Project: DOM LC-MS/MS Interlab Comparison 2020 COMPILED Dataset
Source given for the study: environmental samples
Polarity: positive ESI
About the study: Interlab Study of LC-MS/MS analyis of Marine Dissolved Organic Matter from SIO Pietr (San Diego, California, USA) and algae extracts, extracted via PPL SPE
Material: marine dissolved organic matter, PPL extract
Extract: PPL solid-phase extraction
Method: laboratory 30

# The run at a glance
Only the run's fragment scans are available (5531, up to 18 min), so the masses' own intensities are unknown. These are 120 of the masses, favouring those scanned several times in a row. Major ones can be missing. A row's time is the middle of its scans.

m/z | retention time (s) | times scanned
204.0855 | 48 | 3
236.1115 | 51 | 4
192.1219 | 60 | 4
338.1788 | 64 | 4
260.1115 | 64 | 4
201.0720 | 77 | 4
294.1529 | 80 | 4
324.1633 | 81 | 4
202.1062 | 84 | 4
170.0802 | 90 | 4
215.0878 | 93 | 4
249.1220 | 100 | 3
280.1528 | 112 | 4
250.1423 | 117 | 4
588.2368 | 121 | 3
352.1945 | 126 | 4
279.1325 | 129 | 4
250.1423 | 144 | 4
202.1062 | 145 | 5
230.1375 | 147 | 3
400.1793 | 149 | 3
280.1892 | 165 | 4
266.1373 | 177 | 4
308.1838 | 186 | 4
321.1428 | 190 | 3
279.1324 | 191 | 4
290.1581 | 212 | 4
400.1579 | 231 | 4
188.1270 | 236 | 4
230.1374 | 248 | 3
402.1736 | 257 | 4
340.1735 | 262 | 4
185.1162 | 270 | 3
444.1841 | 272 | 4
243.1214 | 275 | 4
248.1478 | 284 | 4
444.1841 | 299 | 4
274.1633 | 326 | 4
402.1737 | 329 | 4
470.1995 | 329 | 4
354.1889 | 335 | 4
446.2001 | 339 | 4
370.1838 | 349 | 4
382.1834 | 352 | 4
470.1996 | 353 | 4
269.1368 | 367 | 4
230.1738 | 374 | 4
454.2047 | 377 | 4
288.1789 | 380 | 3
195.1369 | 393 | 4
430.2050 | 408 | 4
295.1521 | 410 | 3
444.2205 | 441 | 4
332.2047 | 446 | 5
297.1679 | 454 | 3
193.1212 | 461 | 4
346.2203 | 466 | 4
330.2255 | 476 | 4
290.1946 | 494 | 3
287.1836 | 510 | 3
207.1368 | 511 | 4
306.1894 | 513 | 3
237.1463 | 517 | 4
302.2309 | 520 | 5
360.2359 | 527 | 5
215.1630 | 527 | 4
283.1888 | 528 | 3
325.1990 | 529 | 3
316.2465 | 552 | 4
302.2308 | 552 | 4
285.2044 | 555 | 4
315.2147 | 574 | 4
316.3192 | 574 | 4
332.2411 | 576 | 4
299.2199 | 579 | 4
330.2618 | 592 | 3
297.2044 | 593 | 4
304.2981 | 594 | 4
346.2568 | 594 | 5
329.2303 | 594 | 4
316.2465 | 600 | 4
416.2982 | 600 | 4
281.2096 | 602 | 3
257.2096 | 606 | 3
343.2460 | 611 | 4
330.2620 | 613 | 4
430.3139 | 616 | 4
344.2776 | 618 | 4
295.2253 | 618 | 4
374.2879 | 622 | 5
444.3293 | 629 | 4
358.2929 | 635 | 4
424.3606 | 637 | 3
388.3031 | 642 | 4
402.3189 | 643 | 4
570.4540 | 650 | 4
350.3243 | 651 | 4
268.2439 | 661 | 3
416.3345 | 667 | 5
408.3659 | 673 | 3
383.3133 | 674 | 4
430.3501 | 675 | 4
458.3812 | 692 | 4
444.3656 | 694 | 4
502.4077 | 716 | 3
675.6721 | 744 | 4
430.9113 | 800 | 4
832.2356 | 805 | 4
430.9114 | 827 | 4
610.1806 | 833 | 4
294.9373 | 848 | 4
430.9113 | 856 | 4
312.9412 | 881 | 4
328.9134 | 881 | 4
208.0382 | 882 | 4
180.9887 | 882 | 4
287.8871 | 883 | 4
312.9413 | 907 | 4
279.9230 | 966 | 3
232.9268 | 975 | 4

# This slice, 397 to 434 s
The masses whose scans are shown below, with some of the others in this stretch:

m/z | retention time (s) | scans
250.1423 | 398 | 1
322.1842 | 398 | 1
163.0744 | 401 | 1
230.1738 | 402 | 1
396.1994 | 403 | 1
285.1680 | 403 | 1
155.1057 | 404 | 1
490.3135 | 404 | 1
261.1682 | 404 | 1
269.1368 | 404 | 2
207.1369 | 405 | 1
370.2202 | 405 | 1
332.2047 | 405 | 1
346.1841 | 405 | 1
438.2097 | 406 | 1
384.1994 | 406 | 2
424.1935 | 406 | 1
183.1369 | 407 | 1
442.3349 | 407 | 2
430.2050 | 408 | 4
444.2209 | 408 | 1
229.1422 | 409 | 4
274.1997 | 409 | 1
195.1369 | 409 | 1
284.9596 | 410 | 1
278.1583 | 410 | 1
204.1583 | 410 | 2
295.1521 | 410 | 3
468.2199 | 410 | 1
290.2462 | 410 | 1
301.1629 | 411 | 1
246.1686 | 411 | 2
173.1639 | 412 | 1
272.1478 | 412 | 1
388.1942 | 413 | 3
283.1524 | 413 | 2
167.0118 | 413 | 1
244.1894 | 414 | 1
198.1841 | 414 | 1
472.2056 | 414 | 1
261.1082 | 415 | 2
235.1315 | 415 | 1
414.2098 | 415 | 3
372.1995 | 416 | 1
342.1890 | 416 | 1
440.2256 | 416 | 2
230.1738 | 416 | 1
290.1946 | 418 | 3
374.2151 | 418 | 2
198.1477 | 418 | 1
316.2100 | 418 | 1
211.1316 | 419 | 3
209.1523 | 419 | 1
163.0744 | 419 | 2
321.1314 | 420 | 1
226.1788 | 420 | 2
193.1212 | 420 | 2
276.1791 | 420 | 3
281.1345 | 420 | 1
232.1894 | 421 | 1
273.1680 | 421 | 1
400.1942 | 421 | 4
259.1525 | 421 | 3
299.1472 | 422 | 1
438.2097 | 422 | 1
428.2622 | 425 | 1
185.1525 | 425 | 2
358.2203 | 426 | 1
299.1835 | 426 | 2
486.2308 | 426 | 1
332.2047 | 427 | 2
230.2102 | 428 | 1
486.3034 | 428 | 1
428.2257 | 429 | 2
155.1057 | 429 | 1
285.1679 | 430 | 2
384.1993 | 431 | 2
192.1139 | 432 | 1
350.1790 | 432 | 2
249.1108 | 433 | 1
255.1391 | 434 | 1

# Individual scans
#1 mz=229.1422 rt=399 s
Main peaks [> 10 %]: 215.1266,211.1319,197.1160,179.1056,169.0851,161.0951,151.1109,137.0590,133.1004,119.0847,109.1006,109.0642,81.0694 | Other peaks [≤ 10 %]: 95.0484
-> Ion C12H21O4+, likely [M+H]+ of C12H20O4; structure open. Confidence 0.93.
Assigned peaks: 81.0694 = C6H9+; 95.0484 = C6H7O+; 109.0642 = C7H9O+; 109.1006 = C8H13+; 119.0847 = C9H11+; 133.1004 = C10H13+; 151.1109 = C10H15O+; 161.0951 = C11H13O+; 169.0851 = C9H13O3+; 179.1056 = C11H15O2+; 197.1160 = C11H17O3+; 211.1319 = C12H19O3+; 215.1266 = C11H19O4+

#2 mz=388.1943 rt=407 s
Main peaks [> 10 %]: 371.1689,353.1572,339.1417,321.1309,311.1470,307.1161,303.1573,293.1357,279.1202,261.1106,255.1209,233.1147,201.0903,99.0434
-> Ion C18H30NO8+, likely [M+NH4]+ of C18H26O8; structure open. Confidence 0.97.
Assigned peaks: 99.0434 = C5H7O2+; 201.0903 = C13H13O2+; 255.1209 = C13H19O5+; 261.1106 = C15H17O4+; 279.1202 = C15H19O5+; 293.1357 = C16H21O5+; 307.1161 = C16H19O6+; 311.1470 = C16H23O6+; 321.1309 = C17H21O6+; 339.1417 = C17H23O7+; 353.1572 = C18H25O7+; 371.1689 = C18H27O8+

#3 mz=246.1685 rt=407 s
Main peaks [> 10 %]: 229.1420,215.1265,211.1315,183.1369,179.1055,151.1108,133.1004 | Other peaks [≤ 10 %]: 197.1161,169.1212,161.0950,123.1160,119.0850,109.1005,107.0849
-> Composition C12H24NO4+; not identified further. Confidence 1.00.
Assigned peaks: 109.1005 = C8H13+; 133.1004 = C10H13+; 151.1108 = C10H15O+; 161.0950 = C11H13O+; 179.1055 = C11H15O2+; 183.1369 = C11H19O2+; 197.1161 = C11H17O3+; 211.1315 = C12H19O3+; 215.1265 = C11H19O4+; 229.1420 = C12H21O4+

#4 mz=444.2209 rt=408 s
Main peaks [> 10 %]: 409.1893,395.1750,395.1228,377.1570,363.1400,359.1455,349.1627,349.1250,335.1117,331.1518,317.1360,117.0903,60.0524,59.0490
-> Ion C21H34NO9+, likely [M+NH4]+ of C21H30O9; structure open.

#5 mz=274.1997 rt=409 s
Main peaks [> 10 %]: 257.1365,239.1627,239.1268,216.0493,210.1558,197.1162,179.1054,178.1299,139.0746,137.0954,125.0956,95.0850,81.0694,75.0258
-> Ion C14H28NO4+, likely [M+NH4]+ of C14H24O4; structure open.

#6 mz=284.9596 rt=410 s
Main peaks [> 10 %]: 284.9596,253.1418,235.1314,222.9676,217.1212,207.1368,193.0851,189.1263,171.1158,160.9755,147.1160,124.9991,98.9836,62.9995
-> [M+H]+ of C6H12Cl3O4P; a weak lead is Tris(2-chloroethyl) phosphate, O=P(OCCCl)(OCCCl)OCCCl or something close to it. Much of the strong signal is not assigned to this ion.

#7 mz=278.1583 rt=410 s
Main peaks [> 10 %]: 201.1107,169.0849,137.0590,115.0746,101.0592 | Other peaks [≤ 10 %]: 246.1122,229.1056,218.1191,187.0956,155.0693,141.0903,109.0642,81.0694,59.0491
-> Ion C12H24NO6+, likely [M+NH4]+ of C12H20O6; structure open. Confidence 0.96.
Assigned peaks: 59.0491 = C3H7O+; 81.0694 = C6H9+; 101.0592 = C5H9O2+; 109.0642 = C7H9O+; 115.0746 = C6H11O2+; 137.0590 = C8H9O2+; 141.0903 = C8H13O2+; 169.0849 = C9H13O3+; 187.0956 = C9H15O4+; 201.1107 = C10H17O4+; 229.1056 = C11H17O5+

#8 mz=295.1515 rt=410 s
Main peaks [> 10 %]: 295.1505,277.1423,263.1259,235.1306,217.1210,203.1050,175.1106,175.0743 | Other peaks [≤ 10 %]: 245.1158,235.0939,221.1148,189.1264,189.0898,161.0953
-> Ion C16H23O5+, likely [M+H]+ of C16H22O5; structure open. Confidence 0.87.
Assigned peaks: 161.0953 = C11H13O+; 175.0743 = C11H11O2+; 175.1106 = C12H15O+; 189.0898 = C12H13O2+; 189.1264 = C13H17O+; 203.1050 = C13H15O2+; 217.1210 = C14H17O2+; 235.1306 = C14H19O3+; 245.1158 = C15H17O3+; 263.1259 = C15H19O4+; 277.1423 = C16H21O4+; 295.1505 = precursor

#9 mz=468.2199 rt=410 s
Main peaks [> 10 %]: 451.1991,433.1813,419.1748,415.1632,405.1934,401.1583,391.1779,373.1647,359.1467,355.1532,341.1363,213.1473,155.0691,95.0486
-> Ion C23H34NO9+, likely [M+NH4]+ of C23H30O9; structure open. Confidence 0.91.
Assigned peaks: 95.0486 = C6H7O+; 155.0691 = C8H11O3+; 213.1473 = C12H21O3+; 341.1363 = C20H21O5+; 359.1467 = C20H23O6+

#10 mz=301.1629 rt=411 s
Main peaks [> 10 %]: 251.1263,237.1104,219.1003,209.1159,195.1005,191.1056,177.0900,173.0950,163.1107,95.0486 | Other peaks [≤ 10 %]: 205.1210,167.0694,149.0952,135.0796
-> Ion C15H25O6+, likely [M+H]+ of C15H24O6; structure open. Confidence 0.98.
Assigned peaks: 95.0486 = C6H7O+; 135.0796 = C9H11O+; 149.0952 = C10H13O+; 163.1107 = C11H15O+; 167.0694 = C9H11O3+; 173.0950 = C12H13O+; 191.1056 = C12H15O2+; 195.1005 = C11H15O3+; 205.1210 = C13H17O2+; 209.1159 = C12H17O3+; 219.1003 = C13H15O3+; 237.1104 = C13H17O4+; 251.1263 = C14H19O4+

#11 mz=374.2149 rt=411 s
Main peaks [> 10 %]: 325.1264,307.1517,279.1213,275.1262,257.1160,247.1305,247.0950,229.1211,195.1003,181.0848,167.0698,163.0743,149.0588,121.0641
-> Ion C18H32NO7+, likely [M+NH4]+ of C18H28O7; structure open. Confidence 0.98.
Assigned peaks: 121.0641 = C8H9O+; 149.0588 = C9H9O2+; 163.0743 = C10H11O2+; 167.0698 = C9H11O3+; 181.0848 = C10H13O3+; 195.1003 = C11H15O3+; 229.1211 = C15H17O2+; 247.1305 = C15H19O3+; 257.1160 = C16H17O3+; 275.1262 = C16H19O4+; 279.1213 = C15H19O5+; 307.1517 = C17H23O5+

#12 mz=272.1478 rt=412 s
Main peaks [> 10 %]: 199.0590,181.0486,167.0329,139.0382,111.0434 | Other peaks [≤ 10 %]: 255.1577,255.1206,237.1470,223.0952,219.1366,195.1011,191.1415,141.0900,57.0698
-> Ion C13H22NO5+, likely [M+NH4]+ of C13H18O5; structure open. Confidence 0.93.
Assigned peaks: 111.0434 = C6H7O2+; 139.0382 = C7H7O3+; 141.0900 = C8H13O2+; 195.1011 = C11H15O3+; 199.0590 = C9H11O5+; 223.0952 = C12H15O4+

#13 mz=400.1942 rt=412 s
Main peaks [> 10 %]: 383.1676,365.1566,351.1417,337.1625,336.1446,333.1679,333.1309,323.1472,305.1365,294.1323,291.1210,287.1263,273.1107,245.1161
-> Composition C19H30NO8+; not identified further. Confidence 1.00.
Assigned peaks: 273.1107 = C16H17O4+; 287.1263 = C17H19O4+; 291.1210 = C16H19O5+; 294.1323 = C15H20NO5+; 305.1365 = C17H21O5+; 323.1472 = C17H23O6+; 333.1309 = C18H21O6+; 337.1625 = C18H25O6+; 351.1417 = C18H23O7+; 365.1566 = C19H25O7+; 383.1676 = C19H27O8+

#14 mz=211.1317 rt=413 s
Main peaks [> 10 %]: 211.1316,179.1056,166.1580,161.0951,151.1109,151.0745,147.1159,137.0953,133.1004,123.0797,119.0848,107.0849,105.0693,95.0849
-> Composition C12H19O3+; not identified further. Confidence 1.00.
Assigned peaks: 95.0849 = C7H11+; 105.0693 = C8H9+; 107.0849 = C8H11+; 119.0848 = C9H11+; 123.0797 = C8H11O+; 133.1004 = C10H13+; 137.0953 = C9H13O+; 147.1159 = C11H15+; 151.0745 = C9H11O2+; 151.1109 = C10H15O+; 161.0951 = C11H13O+; 179.1056 = C11H15O2+; 211.1316 = precursor

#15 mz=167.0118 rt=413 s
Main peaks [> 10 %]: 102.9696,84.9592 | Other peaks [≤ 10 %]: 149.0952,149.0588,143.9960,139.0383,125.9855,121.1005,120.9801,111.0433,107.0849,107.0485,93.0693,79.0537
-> Likely inorganic or metal-containing ion. A better scan would help confirm this. Confidence 0.78.

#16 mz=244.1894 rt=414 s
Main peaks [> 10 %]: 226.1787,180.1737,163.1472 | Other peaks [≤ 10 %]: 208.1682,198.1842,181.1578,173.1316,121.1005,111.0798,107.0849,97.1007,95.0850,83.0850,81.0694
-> Ion C13H26NO3+, likely [M+H]+ of C13H25NO3; structure open. Confidence 0.99. Class: Fatty Acyls.
Candidates for C13H25NO3 [M+H]+, with the chance of each: 13-amino-13-oxotridecanoic acid, NC(=O)CCCCCCCCCCCC(=O)O (in silico) 0.21; other 0.79
Assigned peaks: 81.0694 = C6H9+; 83.0850 = C6H11+; 95.0850 = C7H11+; 97.1007 = C7H13+; 107.0849 = C8H11+; 163.1472 = C12H19+; 173.1316 = C13H17+; 180.1737 = C12H22N+; 181.1578 = C12H21O+; 198.1842 = C12H24NO+; 208.1682 = C13H22NO+; 226.1787 = C13H24NO2+

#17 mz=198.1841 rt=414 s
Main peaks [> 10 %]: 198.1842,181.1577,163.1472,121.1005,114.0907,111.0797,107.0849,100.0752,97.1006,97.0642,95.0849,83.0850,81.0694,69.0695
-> Composition C12H24NO+; not identified further. Confidence 1.00.
Assigned peaks: 69.0695 = C5H9+; 81.0694 = C6H9+; 83.0850 = C6H11+; 95.0849 = C7H11+; 97.0642 = C6H9O+; 97.1006 = C7H13+; 100.0752 = C5H10NO+; 107.0849 = C8H11+; 111.0797 = C7H11O+; 114.0907 = C6H12NO+; 121.1005 = C9H13+; 163.1472 = C12H19+; 181.1577 = C12H21O+; 198.1842 = precursor

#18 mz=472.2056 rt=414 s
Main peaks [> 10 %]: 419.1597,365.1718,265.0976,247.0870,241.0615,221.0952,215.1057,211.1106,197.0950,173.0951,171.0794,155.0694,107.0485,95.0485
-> Tentative composition C23H35ClNO7+. Confidence 0.65.
Assigned peaks: 95.0485 = C6H7O+; 107.0485 = C7H7O+; 155.0694 = C8H11O3+; 171.0794 = C12H11O+; 173.0951 = C12H13O+; 197.0950 = C14H13O+; 211.1106 = C15H15O+; 215.1057 = C14H15O2+; 221.0952 = C16H13O+; 241.0615 = C12H14ClO3+; 247.0870 = C15H16ClO+; 265.0976 = C15H18ClO2+; 419.1597 = C23H28ClO5+

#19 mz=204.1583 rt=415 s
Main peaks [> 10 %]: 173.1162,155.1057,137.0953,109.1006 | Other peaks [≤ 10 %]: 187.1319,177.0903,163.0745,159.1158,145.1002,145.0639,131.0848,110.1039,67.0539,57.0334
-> Composition C10H22NO3+; not identified further. Confidence 1.00.
Assigned peaks: 67.0539 = C5H7+; 109.1006 = C8H13+; 137.0953 = C9H13O+; 155.1057 = C9H15O2+; 173.1162 = C9H17O3+

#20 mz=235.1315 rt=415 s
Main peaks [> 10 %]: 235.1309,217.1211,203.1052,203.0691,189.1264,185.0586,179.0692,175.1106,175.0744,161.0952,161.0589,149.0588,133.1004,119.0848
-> Composition C14H19O3+; not identified further. Confidence 1.00.
Assigned peaks: 119.0848 = C9H11+; 133.1004 = C10H13+; 149.0588 = C9H9O2+; 161.0589 = C10H9O2+; 161.0952 = C11H13O+; 175.0744 = C11H11O2+; 175.1106 = C12H15O+; 179.0692 = C10H11O3+; 189.1264 = C13H17O+; 203.1052 = C13H15O2+; 217.1211 = C14H17O2+; 235.1309 = precursor

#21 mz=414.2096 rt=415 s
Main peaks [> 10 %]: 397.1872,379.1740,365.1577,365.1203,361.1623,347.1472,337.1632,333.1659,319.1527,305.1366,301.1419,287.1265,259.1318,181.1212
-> Ion C20H32NO8+, likely [M+NH4]+ of C20H28O8; structure open. Confidence 0.97.
Assigned peaks: 181.1212 = C11H17O2+; 287.1265 = C17H19O4+; 301.1419 = C18H21O4+; 305.1366 = C17H21O5+; 319.1527 = C18H23O5+; 337.1632 = C18H25O6+; 347.1472 = C19H23O6+; 361.1623 = C20H25O6+; 365.1577 = C19H25O7+

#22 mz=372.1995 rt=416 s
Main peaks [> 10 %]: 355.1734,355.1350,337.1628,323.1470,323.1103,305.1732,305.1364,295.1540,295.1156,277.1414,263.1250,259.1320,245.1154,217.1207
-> Ion C18H30NO7+, likely [M+NH4]+ of C18H26O7; structure open. Confidence 0.96. Class: Prenol lipids.
Assigned peaks: 245.1154 = C15H17O3+; 259.1320 = C16H19O3+; 277.1414 = C16H21O4+; 295.1156 = C15H19O6+; 305.1364 = C17H21O5+; 323.1470 = C17H23O6+; 337.1628 = C18H25O6+; 355.1734 = C18H27O7+

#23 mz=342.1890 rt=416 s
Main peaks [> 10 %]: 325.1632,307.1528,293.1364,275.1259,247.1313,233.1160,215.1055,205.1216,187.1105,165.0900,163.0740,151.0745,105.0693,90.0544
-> Composition C17H28NO6+; not identified further. Confidence 1.00.
Assigned peaks: 105.0693 = C8H9+; 151.0745 = C9H11O2+; 163.0740 = C10H11O2+; 165.0900 = C10H13O2+; 187.1105 = C13H15O+; 205.1216 = C13H17O2+; 215.1055 = C14H15O2+; 233.1160 = C14H17O3+; 247.1313 = C15H19O3+; 275.1259 = C16H19O4+; 293.1364 = C16H21O5+; 307.1528 = C17H23O5+; 325.1632 = C17H25O6+

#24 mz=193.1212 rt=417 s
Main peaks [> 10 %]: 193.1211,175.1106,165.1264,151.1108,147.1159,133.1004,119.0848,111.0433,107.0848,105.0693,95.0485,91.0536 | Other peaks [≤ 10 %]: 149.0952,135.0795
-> Composition C12H17O2+; not identified further. Confidence 1.00.
Assigned peaks: 91.0536 = C7H7+; 95.0485 = C6H7O+; 105.0693 = C8H9+; 107.0848 = C8H11+; 111.0433 = C6H7O2+; 119.0848 = C9H11+; 133.1004 = C10H13+; 135.0795 = C9H11O+; 147.1159 = C11H15+; 149.0952 = C10H13O+; 151.1108 = C10H15O+; 165.1264 = C11H17O+; 175.1106 = C12H15O+; 193.1211 = precursor

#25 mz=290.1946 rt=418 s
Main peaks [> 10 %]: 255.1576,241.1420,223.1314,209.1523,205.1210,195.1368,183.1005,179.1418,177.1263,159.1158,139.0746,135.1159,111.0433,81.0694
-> Ion C14H28NO5+, likely [M+NH4]+ of C14H24O5; structure open. Confidence 0.98.
Assigned peaks: 81.0694 = C6H9+; 111.0433 = C6H7O2+; 135.1159 = C10H15+; 139.0746 = C8H11O2+; 159.1158 = C12H15+; 177.1263 = C12H17O+; 179.1418 = C12H19O+; 195.1368 = C12H19O2+; 205.1210 = C13H17O2+; 209.1523 = C13H21O2+; 223.1314 = C13H19O3+; 241.1420 = C13H21O4+; 255.1576 = C14H23O4+

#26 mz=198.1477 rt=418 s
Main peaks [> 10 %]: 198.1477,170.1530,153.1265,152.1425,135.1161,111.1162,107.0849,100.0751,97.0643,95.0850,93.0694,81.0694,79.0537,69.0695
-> Composition C11H20NO2+; not identified further. Confidence 1.00.
Assigned peaks: 69.0695 = C5H9+; 79.0537 = C6H7+; 81.0694 = C6H9+; 93.0694 = C7H9+; 95.0850 = C7H11+; 97.0643 = C6H9O+; 100.0751 = C5H10NO+; 107.0849 = C8H11+; 111.1162 = C8H15+; 135.1161 = C10H15+; 152.1425 = C10H18N+; 153.1265 = C10H17O+; 170.1530 = C10H20NO+; 198.1477 = precursor

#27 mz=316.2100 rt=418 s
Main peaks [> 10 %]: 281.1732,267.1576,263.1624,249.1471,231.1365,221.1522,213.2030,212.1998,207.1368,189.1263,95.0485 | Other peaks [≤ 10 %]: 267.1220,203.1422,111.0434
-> Ion C16H30NO5+, likely [M+NH4]+ of C16H26O5; structure open. Confidence 0.99.
Assigned peaks: 95.0485 = C6H7O+; 111.0434 = C6H7O2+; 189.1263 = C13H17O+; 203.1422 = C14H19O+; 207.1368 = C13H19O2+; 212.1998 = C13H26NO+; 221.1522 = C14H21O2+; 231.1365 = C15H19O2+; 249.1471 = C15H21O3+; 263.1624 = C16H23O3+; 267.1576 = C15H23O4+; 281.1732 = C16H25O4+

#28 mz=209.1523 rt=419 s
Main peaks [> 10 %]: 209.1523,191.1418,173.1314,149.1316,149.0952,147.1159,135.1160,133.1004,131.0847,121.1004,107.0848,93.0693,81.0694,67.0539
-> Composition C13H21O2+; not identified further. Confidence 1.00.
Assigned peaks: 67.0539 = C5H7+; 81.0694 = C6H9+; 93.0693 = C7H9+; 107.0848 = C8H11+; 121.1004 = C9H13+; 131.0847 = C10H11+; 133.1004 = C10H13+; 135.1160 = C10H15+; 147.1159 = C11H15+; 149.0952 = C10H13O+; 149.1316 = C11H17+; 173.1314 = C13H17+; 191.1418 = C13H19O+; 209.1523 = precursor

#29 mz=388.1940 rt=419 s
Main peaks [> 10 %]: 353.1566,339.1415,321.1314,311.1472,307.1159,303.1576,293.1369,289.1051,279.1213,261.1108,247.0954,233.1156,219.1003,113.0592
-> Ion C18H30NO8+, likely [M+NH4]+ of C18H26O8; structure open. Confidence 0.95.
Assigned peaks: 113.0592 = C6H9O2+; 261.1108 = C15H17O4+; 279.1213 = C15H19O5+; 289.1051 = C16H17O5+; 293.1369 = C16H21O5+; 307.1159 = C16H19O6+; 311.1472 = C16H23O6+; 321.1314 = C17H21O6+; 339.1415 = C17H23O7+; 353.1566 = C18H25O7+

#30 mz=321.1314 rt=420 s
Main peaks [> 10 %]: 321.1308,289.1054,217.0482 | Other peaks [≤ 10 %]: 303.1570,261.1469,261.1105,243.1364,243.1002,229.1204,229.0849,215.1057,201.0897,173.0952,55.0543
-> Composition C17H21O6+; not identified further. Confidence 1.00.
Assigned peaks: 217.0482 = C12H9O4+; 289.1054 = C16H17O5+; 321.1308 = precursor

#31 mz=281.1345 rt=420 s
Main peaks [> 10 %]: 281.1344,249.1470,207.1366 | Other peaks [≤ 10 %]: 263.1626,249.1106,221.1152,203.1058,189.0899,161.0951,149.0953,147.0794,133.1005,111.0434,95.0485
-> Composition C13H22NaO5+; not identified further. Another ion of the same compound would help confirm this. Confidence 0.97.
Assigned peaks: 95.0485 = C6H7O+; 111.0434 = C6H7O2+; 133.1005 = C10H13+; 147.0794 = C10H11O+; 149.0953 = C10H13O+; 161.0951 = C11H13O+; 189.0899 = C12H13O2+; 203.1058 = C13H15O2+; 207.1366 = C13H19O2+; 221.1152 = C13H17O3+; 281.1344 = precursor

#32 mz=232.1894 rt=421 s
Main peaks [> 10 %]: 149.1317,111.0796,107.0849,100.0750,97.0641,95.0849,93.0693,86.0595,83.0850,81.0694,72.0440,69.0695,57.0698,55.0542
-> Ion C12H26NO3+, likely [M+H]+ of C12H25NO3; structure open. Confidence 0.80.
Assigned peaks: 55.0542 = C4H7+; 57.0698 = C4H9+; 69.0695 = C5H9+; 72.0440 = C3H6NO+; 81.0694 = C6H9+; 83.0850 = C6H11+; 86.0595 = C4H8NO+; 93.0693 = C7H9+; 95.0849 = C7H11+; 97.0641 = C6H9O+; 100.0750 = C5H10NO+; 107.0849 = C8H11+; 111.0796 = C7H11O+; 149.1317 = C11H17+

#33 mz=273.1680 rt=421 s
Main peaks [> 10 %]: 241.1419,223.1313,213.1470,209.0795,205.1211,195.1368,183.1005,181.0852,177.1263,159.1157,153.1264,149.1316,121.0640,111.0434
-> Elutes with scan 25, and together they fit one molecule, C14H24O5, as [M+NH4]+ there and [M+H]+ here. So this ion is probably C14H25O5+.
Assigned peaks: 111.0434 = C6H7O2+; 121.0640 = C8H9O+; 149.1316 = C11H17+; 153.1264 = C10H17O+; 159.1157 = C12H15+; 177.1263 = C12H17O+; 183.1005 = C10H15O3+; 195.1368 = C12H19O2+; 205.1211 = C13H17O2+; 213.1470 = C12H21O3+; 223.1313 = C13H19O3+; 241.1419 = C13H21O4+

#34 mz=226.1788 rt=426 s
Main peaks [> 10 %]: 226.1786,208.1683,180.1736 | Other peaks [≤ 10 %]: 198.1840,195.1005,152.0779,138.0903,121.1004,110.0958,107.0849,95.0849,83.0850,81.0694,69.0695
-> Composition C13H24NO2+; not identified further. Confidence 0.99.
Assigned peaks: 81.0694 = C6H9+; 83.0850 = C6H11+; 95.0849 = C7H11+; 107.0849 = C8H11+; 110.0958 = C7H12N+; 138.0903 = C8H12NO+; 180.1736 = C12H22N+; 198.1840 = C12H24NO+; 208.1683 = C13H22NO+; 226.1786 = precursor

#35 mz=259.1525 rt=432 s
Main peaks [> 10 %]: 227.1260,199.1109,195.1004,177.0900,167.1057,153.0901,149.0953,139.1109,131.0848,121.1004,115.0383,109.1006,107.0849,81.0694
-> Ion C13H23O5+, likely [M+H]+ of C13H22O5; structure open. Confidence 0.97.
Assigned peaks: 81.0694 = C6H9+; 107.0849 = C8H11+; 109.1006 = C8H13+; 115.0383 = C5H7O3+; 121.1004 = C9H13+; 131.0848 = C10H11+; 139.1109 = C9H15O+; 149.0953 = C10H13O+; 153.0901 = C9H13O2+; 167.1057 = C10H15O2+; 177.0900 = C11H13O2+; 195.1004 = C11H15O3+; 227.1260 = C12H19O4+

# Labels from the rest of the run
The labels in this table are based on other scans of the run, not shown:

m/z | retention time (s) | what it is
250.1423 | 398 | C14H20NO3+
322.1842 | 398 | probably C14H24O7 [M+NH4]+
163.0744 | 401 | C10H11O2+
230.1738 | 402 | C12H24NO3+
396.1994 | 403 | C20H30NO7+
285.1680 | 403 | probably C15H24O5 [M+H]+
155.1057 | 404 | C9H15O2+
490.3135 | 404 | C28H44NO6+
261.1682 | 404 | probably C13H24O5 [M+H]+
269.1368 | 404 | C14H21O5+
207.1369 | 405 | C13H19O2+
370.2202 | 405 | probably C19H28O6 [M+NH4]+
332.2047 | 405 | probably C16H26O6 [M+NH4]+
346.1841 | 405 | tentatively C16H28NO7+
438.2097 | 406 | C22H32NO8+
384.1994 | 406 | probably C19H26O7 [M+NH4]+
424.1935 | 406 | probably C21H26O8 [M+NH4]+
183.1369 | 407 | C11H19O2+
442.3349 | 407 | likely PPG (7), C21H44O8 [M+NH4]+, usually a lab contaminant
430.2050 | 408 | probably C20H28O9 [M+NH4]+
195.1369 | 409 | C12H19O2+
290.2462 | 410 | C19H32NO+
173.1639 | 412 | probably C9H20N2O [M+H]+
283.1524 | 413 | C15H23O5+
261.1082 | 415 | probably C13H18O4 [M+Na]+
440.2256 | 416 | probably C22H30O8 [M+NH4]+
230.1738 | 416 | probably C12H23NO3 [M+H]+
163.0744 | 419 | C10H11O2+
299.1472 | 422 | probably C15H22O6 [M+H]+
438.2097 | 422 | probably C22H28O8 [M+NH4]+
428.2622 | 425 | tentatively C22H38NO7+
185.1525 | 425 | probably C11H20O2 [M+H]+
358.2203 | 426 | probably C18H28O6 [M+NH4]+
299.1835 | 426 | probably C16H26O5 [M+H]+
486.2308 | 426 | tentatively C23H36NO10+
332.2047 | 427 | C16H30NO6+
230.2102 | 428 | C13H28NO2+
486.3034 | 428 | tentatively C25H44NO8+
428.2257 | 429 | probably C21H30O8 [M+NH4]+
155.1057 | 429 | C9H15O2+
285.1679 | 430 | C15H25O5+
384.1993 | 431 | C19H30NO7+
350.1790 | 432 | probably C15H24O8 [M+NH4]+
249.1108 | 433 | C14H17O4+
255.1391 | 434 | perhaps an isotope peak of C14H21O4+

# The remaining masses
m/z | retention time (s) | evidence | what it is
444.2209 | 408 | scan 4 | probably C21H30O9 [M+NH4]+
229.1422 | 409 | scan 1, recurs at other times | probably C12H20O4 [M+H]+ (perhaps background, or a peak's tail)
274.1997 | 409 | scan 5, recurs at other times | probably C14H24O4 [M+NH4]+ (perhaps background, or a peak's tail)
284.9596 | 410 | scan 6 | tentatively Tris(2-chloroethyl) phosphate or an isomer, C6H12Cl3O4P [M+H]+ (the spectrum may be mixed), usually a lab contaminant
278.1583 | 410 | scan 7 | probably C12H20O6 [M+NH4]+
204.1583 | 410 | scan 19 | C10H22NO3+
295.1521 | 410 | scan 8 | probably C16H22O5 [M+H]+
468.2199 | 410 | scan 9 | probably C23H30O9 [M+NH4]+
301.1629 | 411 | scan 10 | probably C15H24O6 [M+H]+
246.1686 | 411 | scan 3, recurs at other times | C12H24NO4+ (perhaps background, or a peak's tail)
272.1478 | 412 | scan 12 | probably C13H18O5 [M+NH4]+
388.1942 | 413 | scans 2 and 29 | probably C18H26O8 [M+NH4]+
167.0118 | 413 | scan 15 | probably an inorganic or metal-containing ion
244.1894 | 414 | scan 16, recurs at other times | probably C13H25NO3 [M+H]+ (perhaps background, or a peak's tail)
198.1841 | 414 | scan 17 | C12H24NO+
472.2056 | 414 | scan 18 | tentatively C23H35ClNO7+
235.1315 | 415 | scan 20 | C14H19O3+
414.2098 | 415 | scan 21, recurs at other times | probably C20H28O8 [M+NH4]+ (perhaps background, or a peak's tail)
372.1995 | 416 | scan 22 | probably C18H26O7 [M+NH4]+
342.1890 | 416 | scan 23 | C17H28NO6+
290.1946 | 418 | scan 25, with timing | probably [M+NH4]+ of the molecule that gives 273.1680 (C14H24O5)
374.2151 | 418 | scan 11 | probably C18H28O7 [M+NH4]+
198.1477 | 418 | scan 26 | C11H20NO2+
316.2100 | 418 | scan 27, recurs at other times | probably C16H26O5 [M+NH4]+ (perhaps background, or a peak's tail)
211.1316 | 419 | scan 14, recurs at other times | C12H19O3+ (perhaps background, or a peak's tail)
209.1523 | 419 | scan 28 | C13H21O2+
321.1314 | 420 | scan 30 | C17H21O6+
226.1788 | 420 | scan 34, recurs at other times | C13H24NO2+ (perhaps background, or a peak's tail)
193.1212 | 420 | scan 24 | C12H17O2+
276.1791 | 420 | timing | probably [M+NH4]+ of the molecule that gives 259.1525 (C13H22O5)
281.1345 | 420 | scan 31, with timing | probably [M+Na]+ of the molecule that gives 259.1525 (C13H22O5)
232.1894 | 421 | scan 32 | probably C12H25NO3 [M+H]+
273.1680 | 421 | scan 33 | probably C14H24O5 [M+H]+
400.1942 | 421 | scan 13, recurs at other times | C19H30NO8+ (perhaps background, or a peak's tail)
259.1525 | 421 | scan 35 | probably C13H22O5 [M+H]+
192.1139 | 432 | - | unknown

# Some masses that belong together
- At 421 s, 2 masses probably come from one molecule, C14H24O5: 273.1680 [M+H]+ and 290.1946 [M+NH4]+.
- At 421 s, 3 masses probably come from one molecule, C13H22O5: 259.1525 [M+H]+, 281.1345 [M+Na]+ and 276.1791 [M+NH4]+.